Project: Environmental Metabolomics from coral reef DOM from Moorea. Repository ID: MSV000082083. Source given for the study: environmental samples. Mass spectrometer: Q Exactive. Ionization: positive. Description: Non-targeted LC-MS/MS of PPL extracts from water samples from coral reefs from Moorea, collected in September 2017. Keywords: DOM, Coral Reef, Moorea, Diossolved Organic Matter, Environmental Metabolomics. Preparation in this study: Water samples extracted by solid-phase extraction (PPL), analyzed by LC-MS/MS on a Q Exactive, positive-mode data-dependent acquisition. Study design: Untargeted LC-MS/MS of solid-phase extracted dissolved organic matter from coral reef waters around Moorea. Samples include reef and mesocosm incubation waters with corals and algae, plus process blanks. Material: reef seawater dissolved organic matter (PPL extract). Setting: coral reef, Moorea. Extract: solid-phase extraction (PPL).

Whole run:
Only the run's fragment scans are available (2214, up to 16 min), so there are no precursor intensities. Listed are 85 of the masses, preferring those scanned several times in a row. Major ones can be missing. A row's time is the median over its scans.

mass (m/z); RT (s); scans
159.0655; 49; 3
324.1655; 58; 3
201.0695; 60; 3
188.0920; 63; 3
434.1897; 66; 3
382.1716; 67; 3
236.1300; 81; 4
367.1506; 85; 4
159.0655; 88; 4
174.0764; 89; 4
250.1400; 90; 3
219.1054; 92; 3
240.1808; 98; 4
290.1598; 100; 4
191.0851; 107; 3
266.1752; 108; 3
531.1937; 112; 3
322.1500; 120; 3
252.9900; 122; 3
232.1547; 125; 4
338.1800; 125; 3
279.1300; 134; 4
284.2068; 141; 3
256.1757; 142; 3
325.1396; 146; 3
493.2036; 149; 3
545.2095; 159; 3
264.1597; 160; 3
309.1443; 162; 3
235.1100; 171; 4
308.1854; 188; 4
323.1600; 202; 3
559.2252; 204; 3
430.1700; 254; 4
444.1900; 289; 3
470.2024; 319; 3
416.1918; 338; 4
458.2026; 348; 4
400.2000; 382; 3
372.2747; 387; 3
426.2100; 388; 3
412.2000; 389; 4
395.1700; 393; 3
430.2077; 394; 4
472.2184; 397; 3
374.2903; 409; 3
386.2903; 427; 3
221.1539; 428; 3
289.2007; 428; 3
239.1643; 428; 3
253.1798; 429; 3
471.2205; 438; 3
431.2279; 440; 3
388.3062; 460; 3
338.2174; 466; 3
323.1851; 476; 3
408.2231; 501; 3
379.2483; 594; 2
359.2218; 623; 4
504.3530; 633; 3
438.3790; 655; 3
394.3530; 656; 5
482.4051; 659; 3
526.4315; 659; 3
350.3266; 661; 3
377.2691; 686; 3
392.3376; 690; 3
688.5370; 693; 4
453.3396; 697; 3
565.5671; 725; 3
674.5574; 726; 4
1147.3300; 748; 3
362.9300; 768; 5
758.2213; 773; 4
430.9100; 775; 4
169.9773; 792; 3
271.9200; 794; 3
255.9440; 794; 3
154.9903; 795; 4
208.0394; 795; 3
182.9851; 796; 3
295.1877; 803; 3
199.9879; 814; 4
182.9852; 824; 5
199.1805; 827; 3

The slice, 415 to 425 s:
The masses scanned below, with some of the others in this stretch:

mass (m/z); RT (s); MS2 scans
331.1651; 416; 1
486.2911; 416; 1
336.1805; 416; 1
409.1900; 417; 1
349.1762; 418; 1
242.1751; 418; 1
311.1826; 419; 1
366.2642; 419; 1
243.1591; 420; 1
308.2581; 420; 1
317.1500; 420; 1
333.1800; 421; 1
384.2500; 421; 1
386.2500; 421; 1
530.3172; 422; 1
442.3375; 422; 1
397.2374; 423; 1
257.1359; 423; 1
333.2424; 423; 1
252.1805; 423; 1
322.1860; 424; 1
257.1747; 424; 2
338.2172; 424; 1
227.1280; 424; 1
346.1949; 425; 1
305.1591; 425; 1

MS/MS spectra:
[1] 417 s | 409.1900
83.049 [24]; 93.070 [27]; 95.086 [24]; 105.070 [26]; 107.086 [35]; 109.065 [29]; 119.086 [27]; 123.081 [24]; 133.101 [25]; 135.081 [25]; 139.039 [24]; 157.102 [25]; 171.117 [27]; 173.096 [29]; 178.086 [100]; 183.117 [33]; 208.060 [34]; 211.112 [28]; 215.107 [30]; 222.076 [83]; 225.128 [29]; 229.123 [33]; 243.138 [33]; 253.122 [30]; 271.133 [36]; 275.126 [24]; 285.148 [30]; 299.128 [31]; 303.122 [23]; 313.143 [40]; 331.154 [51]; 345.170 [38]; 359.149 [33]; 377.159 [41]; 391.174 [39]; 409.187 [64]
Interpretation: Probably not a sample metabolite as such: calcium adduct ion, CaC17H36NO5Cl+. Confidence 0.63.

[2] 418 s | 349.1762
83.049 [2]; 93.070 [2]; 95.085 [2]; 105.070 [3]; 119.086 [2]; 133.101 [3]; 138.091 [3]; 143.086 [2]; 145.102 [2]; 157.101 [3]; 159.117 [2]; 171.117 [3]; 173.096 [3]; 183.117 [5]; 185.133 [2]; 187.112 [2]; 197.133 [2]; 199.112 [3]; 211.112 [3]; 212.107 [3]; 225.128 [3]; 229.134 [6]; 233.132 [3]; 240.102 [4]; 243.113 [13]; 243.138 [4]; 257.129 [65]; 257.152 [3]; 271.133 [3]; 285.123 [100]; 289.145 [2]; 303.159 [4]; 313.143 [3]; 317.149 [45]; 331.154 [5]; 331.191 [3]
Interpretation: Likely formula C18H24N2O5 ([M+H]+, ion C18H25N2O5+). Confidence 0.90.
Assigned peaks: 317.149 = C17H21N2O4+ loss of CH4O; 285.123 = C16H17N2O3+; 257.129 = C15H17N2O2+ loss of C3H8O3; 243.113 = C14H15N2O2+; 229.134 = C14H17N2O+; 183.117 = C14H15+

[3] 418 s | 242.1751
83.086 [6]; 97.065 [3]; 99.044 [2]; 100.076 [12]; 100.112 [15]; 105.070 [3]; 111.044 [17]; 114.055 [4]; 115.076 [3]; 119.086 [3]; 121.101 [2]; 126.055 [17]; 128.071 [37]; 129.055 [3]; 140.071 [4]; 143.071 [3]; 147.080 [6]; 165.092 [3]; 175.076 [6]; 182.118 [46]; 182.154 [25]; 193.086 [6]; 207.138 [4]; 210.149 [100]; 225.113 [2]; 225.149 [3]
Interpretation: The ion is C13H24NO3+. Confidence 1.00. Class: Fatty Acyls.
Assigned peaks: 210.149 = C12H20NO2+ loss of CH4O; 182.154 = C11H20NO+ loss of C2H4O2; 182.118 = C10H16NO2+ loss of C3H8O; 147.080 = C10H11O+; 140.071 = C7H10NO2+; 128.071 = C6H10NO2+; 126.055 = C6H8NO2+; 111.044 = C6H7O2+; 100.112 = C6H14N+; 100.076 = C5H10NO+; 83.086 = C6H11+

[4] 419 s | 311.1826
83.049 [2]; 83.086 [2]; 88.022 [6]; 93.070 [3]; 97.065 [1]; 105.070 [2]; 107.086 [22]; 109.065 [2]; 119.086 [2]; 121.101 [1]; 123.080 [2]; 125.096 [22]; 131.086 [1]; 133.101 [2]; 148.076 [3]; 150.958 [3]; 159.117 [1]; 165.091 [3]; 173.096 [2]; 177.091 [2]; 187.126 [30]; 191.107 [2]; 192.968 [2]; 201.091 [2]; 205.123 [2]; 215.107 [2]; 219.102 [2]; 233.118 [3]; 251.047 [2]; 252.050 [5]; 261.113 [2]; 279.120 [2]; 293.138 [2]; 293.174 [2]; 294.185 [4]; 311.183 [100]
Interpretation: The ion is C15H28NaO5+. Another ion of the same compound would help confirm this.

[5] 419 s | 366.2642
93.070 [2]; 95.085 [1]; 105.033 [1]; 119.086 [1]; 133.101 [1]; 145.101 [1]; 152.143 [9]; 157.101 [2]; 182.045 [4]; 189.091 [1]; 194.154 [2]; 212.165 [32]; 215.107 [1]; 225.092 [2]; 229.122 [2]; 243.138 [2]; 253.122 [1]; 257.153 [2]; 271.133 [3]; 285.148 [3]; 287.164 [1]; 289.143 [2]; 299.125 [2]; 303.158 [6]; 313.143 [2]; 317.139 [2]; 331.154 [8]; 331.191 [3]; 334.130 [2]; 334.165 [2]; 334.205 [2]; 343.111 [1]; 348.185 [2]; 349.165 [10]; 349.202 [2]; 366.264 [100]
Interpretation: Ion formula probably C21H36NO4+. Confidence 0.87.
Assigned peaks: 366.264 = C21H36NO4+ (precursor); 212.165 = C12H22NO2+; 194.154 = C12H20NO+; 182.045 = C8H8NO4+; 157.101 = C12H13+; 152.143 = C10H18N+; 145.101 = C11H13+; 133.101 = C10H13+; 119.086 = C9H11+; 105.033 = C7H5O+; 93.070 = C7H9+

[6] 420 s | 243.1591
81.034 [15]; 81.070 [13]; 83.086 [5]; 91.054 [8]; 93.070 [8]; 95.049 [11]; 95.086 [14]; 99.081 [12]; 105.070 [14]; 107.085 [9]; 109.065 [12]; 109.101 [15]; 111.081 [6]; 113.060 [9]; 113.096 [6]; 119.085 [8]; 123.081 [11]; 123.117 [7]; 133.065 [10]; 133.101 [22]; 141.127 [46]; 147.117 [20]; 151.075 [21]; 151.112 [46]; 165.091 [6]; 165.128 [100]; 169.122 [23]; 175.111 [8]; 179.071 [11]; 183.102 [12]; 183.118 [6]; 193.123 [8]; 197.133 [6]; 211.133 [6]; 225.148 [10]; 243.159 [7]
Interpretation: Likely formula C13H22O4 ([M+H]+, ion C13H23O4+). Confidence 0.77.
Assigned peaks: 243.159 = C13H23O4+ (precursor); 211.133 = C12H19O3+ loss of CH4O; 193.123 = C12H17O2+; 183.102 = C10H15O3+ loss of C3H8O; 175.111 = C12H15O+; 169.122 = C10H17O2+ loss of C3H6O2; 165.128 = C11H17O+ loss of C2H6O3; 165.091 = C10H13O2+; 151.112 = C10H15O+ loss of C3H8O3; 147.117 = C11H15+; 141.127 = C9H17O+; 133.101 = C10H13+; 133.065 = C9H9O+; 123.117 = C9H15+; 123.081 = C8H11O+; 119.085 = C9H11+; 113.096 = C7H13O+; 113.060 = C6H9O2+; 111.081 = C7H11O+; 109.101 = C8H13+; 109.065 = C7H9O+; 107.085 = C8H11+; 105.070 = C8H9+; 99.081 = C6H11O+; 95.086 = C7H11+; 95.049 = C6H7O+; 93.070 = C7H9+; 91.054 = C7H7+; 83.086 = C6H11+; 81.070 = C6H9+; 81.034 = C5H5O+

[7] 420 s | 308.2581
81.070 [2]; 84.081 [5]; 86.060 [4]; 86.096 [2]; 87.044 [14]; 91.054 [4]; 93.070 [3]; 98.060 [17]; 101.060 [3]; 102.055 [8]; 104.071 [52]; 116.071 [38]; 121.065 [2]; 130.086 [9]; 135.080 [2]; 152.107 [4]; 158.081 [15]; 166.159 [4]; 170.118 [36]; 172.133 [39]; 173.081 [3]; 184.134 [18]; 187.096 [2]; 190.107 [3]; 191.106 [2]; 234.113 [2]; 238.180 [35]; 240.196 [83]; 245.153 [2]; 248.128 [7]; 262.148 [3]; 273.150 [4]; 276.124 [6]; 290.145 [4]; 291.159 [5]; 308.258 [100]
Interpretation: The ion is C19H34NO2+. Confidence 1.00.
Assigned peaks: 308.258 = C19H34NO2+ (precursor); 240.196 = C14H26NO2+ loss of C5H8; 238.180 = C14H24NO2+ loss of C5H10; 184.134 = C10H18NO2+; 172.133 = C9H18NO2+; 170.118 = C9H16NO2+; 166.159 = C11H20N+; 152.107 = C9H14NO+; 130.086 = C6H12NO2+; 116.071 = C5H10NO2+; 104.071 = C4H10NO2+; 102.055 = C4H8NO2+; 101.060 = C5H9O2+; 98.060 = C5H8NO+; 91.054 = C7H7+; 87.044 = C4H7O2+; 86.060 = C4H8NO+; 84.081 = C5H10N+

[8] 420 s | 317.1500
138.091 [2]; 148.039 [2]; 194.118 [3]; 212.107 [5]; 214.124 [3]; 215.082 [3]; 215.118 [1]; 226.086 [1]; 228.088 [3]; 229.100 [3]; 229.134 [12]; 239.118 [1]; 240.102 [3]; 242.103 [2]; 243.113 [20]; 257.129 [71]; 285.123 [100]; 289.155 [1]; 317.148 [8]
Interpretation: The ion is C17H21N2O4+. Confidence 0.99.
Assigned peaks: 317.148 = C17H21N2O4+ (precursor); 285.123 = C16H17N2O3+ loss of CH4O; 257.129 = C15H17N2O2+ loss of C2H4O2; 243.113 = C14H15N2O2+ loss of C3H6O2; 229.134 = C14H17N2O+ loss of C3H4O3; 212.107 = C14H14NO+

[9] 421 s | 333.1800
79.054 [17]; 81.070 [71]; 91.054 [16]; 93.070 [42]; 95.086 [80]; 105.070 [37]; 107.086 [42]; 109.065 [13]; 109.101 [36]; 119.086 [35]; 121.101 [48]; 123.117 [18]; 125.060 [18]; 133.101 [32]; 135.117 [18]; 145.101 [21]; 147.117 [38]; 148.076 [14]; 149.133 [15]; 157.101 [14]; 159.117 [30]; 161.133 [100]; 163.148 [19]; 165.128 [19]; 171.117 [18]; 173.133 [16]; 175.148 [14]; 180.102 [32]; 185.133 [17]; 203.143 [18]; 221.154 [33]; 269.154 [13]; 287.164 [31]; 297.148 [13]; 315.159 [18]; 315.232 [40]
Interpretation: Ion formula probably C18H25N2O4+. This scan alone may not settle the call. Confidence 0.58.
Assigned peaks: 221.154 = C14H21O2+; 203.143 = C14H19O+; 185.133 = C14H17+; 180.102 = C10H14NO2+; 175.148 = C13H19+; 173.133 = C13H17+; 171.117 = C13H15+; 165.128 = C11H17O+; 163.148 = C12H19+; 161.133 = C12H17+; 159.117 = C12H15+; 157.101 = C12H13+; 149.133 = C11H17+; 148.076 = C9H10NO+; 147.117 = C11H15+; 145.101 = C11H13+; 135.117 = C10H15+; 133.101 = C10H13+; 125.060 = C7H9O2+; 123.117 = C9H15+; 121.101 = C9H13+; 119.086 = C9H11+; 109.101 = C8H13+; 109.065 = C7H9O+; 107.086 = C8H11+; 105.070 = C8H9+; 95.086 = C7H11+; 93.070 = C7H9+; 91.054 = C7H7+; 81.070 = C6H9+; 79.054 = C6H7+

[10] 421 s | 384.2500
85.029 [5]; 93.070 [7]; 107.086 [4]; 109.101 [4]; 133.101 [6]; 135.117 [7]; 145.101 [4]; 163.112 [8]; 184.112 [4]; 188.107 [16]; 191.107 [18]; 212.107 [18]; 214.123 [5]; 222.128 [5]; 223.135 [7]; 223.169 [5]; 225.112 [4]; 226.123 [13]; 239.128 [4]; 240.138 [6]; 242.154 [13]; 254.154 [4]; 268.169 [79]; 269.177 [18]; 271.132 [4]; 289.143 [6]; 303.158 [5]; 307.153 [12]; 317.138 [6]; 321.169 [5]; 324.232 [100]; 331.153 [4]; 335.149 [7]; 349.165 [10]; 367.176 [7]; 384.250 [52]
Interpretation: By mass alone: 163.112 C11H15O+, 135.117 C10H15+, 133.101 C10H13+, 93.070 C7H9+, 85.029 C4H5O2+.

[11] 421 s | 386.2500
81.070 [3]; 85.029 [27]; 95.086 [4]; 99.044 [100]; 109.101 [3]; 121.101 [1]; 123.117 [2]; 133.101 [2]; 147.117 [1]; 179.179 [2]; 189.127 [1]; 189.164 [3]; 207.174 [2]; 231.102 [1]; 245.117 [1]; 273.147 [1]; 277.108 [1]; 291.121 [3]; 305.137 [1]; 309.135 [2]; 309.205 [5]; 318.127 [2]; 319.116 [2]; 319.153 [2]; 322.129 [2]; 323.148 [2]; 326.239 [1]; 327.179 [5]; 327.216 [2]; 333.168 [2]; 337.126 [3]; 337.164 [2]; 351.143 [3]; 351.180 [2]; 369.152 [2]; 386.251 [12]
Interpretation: By mass alone: 99.044 C5H7O2+, 85.029 C4H5O2+.

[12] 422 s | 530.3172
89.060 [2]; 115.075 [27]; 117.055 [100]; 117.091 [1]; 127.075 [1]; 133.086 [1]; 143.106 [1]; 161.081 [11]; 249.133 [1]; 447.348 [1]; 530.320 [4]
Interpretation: Likely formula C23H44O12 ([M+NH4]+, ion C23H48NO12+). Confidence 0.95.
Chance of each structure: C=COCCOCCOCCOCCOCCOCCOCCOCCOCCOCC(=O)OC as [M+NH4]+ (39%); COC(=O)COCCOCCOCCOCCOCCOCCOCCOCCOCCOCCN as [M+H]+ (3%); COC(=O)COCCOCCOCCOCCOCCOCCOCCOCC(=O)OC(C)(C)C as [M+NH4]+ (3%); other (55%)
Assigned peaks: 530.320 = C23H48NO12+ (precursor); 161.081 = C7H13O4+; 117.055 = C5H9O3+; 115.075 = C6H11O2+

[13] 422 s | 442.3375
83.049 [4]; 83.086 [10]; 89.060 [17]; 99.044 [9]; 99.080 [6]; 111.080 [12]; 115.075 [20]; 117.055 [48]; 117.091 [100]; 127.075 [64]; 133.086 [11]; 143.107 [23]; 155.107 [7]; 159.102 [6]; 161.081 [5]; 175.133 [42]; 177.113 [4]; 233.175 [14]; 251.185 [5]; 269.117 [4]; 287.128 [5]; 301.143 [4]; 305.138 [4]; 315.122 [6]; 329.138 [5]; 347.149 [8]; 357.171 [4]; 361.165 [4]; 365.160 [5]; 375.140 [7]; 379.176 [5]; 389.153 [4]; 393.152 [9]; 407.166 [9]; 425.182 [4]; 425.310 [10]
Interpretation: Likely formula C21H44O8 ([M+NH4]+, ion C21H48NO8+). Confidence 0.97.
Assigned peaks: 425.310 = C21H45O8+ loss of NH3; 251.185 = C12H27O5+; 233.175 = C12H25O4+; 175.133 = C9H19O3+; 161.081 = C7H13O4+; 159.102 = C8H15O3+; 155.107 = C9H15O2+; 143.107 = C8H15O2+; 133.086 = C6H13O3+; 127.075 = C7H11O2+; 117.091 = C6H13O2+; 117.055 = C5H9O3+; 115.075 = C6H11O2+; 111.080 = C7H11O+; 99.080 = C6H11O+; 99.044 = C5H7O2+; 89.060 = C4H9O2+; 83.086 = C6H11+; 83.049 = C5H7O+

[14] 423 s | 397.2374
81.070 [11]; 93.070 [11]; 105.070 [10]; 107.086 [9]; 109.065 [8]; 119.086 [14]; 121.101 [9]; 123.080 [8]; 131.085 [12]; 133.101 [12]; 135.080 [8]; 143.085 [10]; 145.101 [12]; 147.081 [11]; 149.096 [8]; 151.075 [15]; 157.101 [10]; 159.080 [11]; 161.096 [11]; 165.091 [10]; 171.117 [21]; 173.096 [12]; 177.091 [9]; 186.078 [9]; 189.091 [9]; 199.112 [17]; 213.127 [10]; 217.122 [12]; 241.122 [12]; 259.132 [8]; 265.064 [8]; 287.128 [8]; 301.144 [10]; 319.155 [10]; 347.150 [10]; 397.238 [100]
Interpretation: Likely formula C25H32O4 ([M+H]+, ion C25H33O4+). Confidence 0.78.
Assigned peaks: 397.238 = C25H33O4+ (precursor); 301.144 = C18H21O4+ loss of C7H12; 287.128 = C17H19O4+; 241.122 = C16H17O2+; 217.122 = C14H17O2+; 213.127 = C15H17O+; 199.112 = C14H15O+; 189.091 = C12H13O2+; 177.091 = C11H13O2+; 173.096 = C12H13O+; 171.117 = C13H15+; 165.091 = C10H13O2+; 161.096 = C11H13O+; 159.080 = C11H11O+; 157.101 = C12H13+; 151.075 = C9H11O2+; 149.096 = C10H13O+; 147.081 = C10H11O+; 145.101 = C11H13+; 143.085 = C11H11+; 135.080 = C9H11O+; 133.101 = C10H13+; 131.085 = C10H11+; 123.080 = C8H11O+; 121.101 = C9H13+; 119.086 = C9H11+; 109.065 = C7H9O+; 107.086 = C8H11+; 105.070 = C8H9+; 93.070 = C7H9+; 81.070 = C6H9+

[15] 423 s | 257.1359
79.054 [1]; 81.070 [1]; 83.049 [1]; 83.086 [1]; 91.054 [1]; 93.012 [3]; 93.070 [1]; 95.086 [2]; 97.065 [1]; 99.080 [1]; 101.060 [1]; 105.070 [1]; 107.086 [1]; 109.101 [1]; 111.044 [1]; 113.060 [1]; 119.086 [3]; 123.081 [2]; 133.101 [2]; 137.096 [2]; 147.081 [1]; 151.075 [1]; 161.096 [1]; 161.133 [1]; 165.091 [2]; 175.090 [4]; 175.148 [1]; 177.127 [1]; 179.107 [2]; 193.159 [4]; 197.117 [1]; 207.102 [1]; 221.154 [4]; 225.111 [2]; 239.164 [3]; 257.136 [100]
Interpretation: The ion is C11H22NaO5+. Another ion of the same compound would help confirm this. Confidence 0.95.
Assigned peaks: 257.136 = C11H22NaO5+ (precursor); 197.117 = C11H17O3+; 179.107 = C11H15O2+; 165.091 = C10H13O2+; 161.096 = C11H13O+; 151.075 = C9H11O2+; 147.081 = C10H11O+; 137.096 = C9H13O+; 133.101 = C10H13+; 123.081 = C8H11O+; 119.086 = C9H11+; 113.060 = C6H9O2+; 111.044 = C6H7O2+; 109.101 = C8H13+; 107.086 = C8H11+; 105.070 = C8H9+; 101.060 = C5H9O2+; 99.080 = C6H11O+; 97.065 = C6H9O+; 95.086 = C7H11+; 93.070 = C7H9+; 91.054 = C7H7+; 83.086 = C6H11+; 83.049 = C5H7O+; 81.070 = C6H9+; 79.054 = C6H7+

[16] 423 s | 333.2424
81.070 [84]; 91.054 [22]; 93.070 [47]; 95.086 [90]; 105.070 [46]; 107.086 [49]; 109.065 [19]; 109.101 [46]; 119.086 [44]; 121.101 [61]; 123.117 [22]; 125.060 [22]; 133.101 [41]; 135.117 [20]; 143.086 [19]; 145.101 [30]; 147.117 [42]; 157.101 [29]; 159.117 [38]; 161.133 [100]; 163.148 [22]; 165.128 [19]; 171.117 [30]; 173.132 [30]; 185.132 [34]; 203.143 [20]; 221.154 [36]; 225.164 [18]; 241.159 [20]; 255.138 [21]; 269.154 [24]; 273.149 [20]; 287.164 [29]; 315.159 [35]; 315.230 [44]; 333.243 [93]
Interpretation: Level 3: related to the [M+H-H2O]+ ion of a known compound, CC(C=O)=CCCC(C)C1CCC(C)C12CC=C(C)C(O)C2, with +CH2O2 (+46.0055 Da). Ion formula C21H33O3+. The scaffold is a hypothesis.
Assigned peaks: 333.243 = C21H33O3+ (precursor); 221.154 = C14H21O2+; 185.132 = C14H17+; 173.132 = C13H17+; 171.117 = C13H15+; 163.148 = C12H19+; 161.133 = C12H17+; 159.117 = C12H15+; 157.101 = C12H13+; 147.117 = C11H15+; 145.101 = C11H13+; 143.086 = C11H11+; 135.117 = C10H15+; 133.101 = C10H13+; 125.060 = C7H9O2+; 123.117 = C9H15+; 121.101 = C9H13+; 119.086 = C9H11+; 109.101 = C8H13+; 107.086 = C8H11+; 105.070 = C8H9+; 95.086 = C7H11+; 93.070 = C7H9+; 91.054 = C7H7+; 81.070 = C6H9+

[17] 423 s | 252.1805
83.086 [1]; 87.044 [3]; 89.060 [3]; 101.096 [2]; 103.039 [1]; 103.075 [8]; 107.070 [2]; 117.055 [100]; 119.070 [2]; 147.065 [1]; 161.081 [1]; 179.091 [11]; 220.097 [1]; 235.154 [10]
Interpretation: The ion is C11H26NO5+. Confidence 1.00. Class: Carboxylic acids and derivatives.
Assigned peaks: 235.154 = C11H23O5+ loss of NH3; 179.091 = C7H15O5+ loss of C4H11N; 117.055 = C5H9O3+; 103.075 = C5H11O2+

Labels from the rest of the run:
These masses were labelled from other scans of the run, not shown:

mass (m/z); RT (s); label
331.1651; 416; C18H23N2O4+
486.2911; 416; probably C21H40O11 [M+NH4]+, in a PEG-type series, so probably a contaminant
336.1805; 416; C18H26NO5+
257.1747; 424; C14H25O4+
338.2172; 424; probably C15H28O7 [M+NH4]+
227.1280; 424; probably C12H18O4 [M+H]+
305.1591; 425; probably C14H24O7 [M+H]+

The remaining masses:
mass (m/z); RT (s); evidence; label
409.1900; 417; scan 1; probably a calcium adduct ion
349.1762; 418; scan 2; probably C18H24N2O5 [M+H]+
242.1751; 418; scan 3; C13H24NO3+
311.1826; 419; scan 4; probably C15H28NaO5+
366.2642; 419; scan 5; tentatively C21H36NO4+
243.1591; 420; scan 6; probably C13H22O4 [M+H]+
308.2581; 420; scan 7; C19H34NO2+
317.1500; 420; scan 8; C17H21N2O4+
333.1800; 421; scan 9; tentatively C18H25N2O4+
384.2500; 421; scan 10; not assigned
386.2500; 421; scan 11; not assigned
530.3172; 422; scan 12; probably C23H44O12 [M+NH4]+, in a PEG-type series, so probably a contaminant
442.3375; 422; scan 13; probably C21H44O8 [M+NH4]+
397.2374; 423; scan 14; probably C25H32O4 [M+H]+
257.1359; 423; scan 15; probably C11H22NaO5+
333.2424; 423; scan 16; C21H33O3+
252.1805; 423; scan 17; C11H26NO5+
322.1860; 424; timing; probably [M+NH4]+ of the molecule that gives 305.1591 (C14H24O7)
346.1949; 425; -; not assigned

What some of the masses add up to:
- At 425 s, 2 masses probably come from one molecule, C14H24O7: 305.1591 [M+H]+ and 322.1860 [M+NH4]+.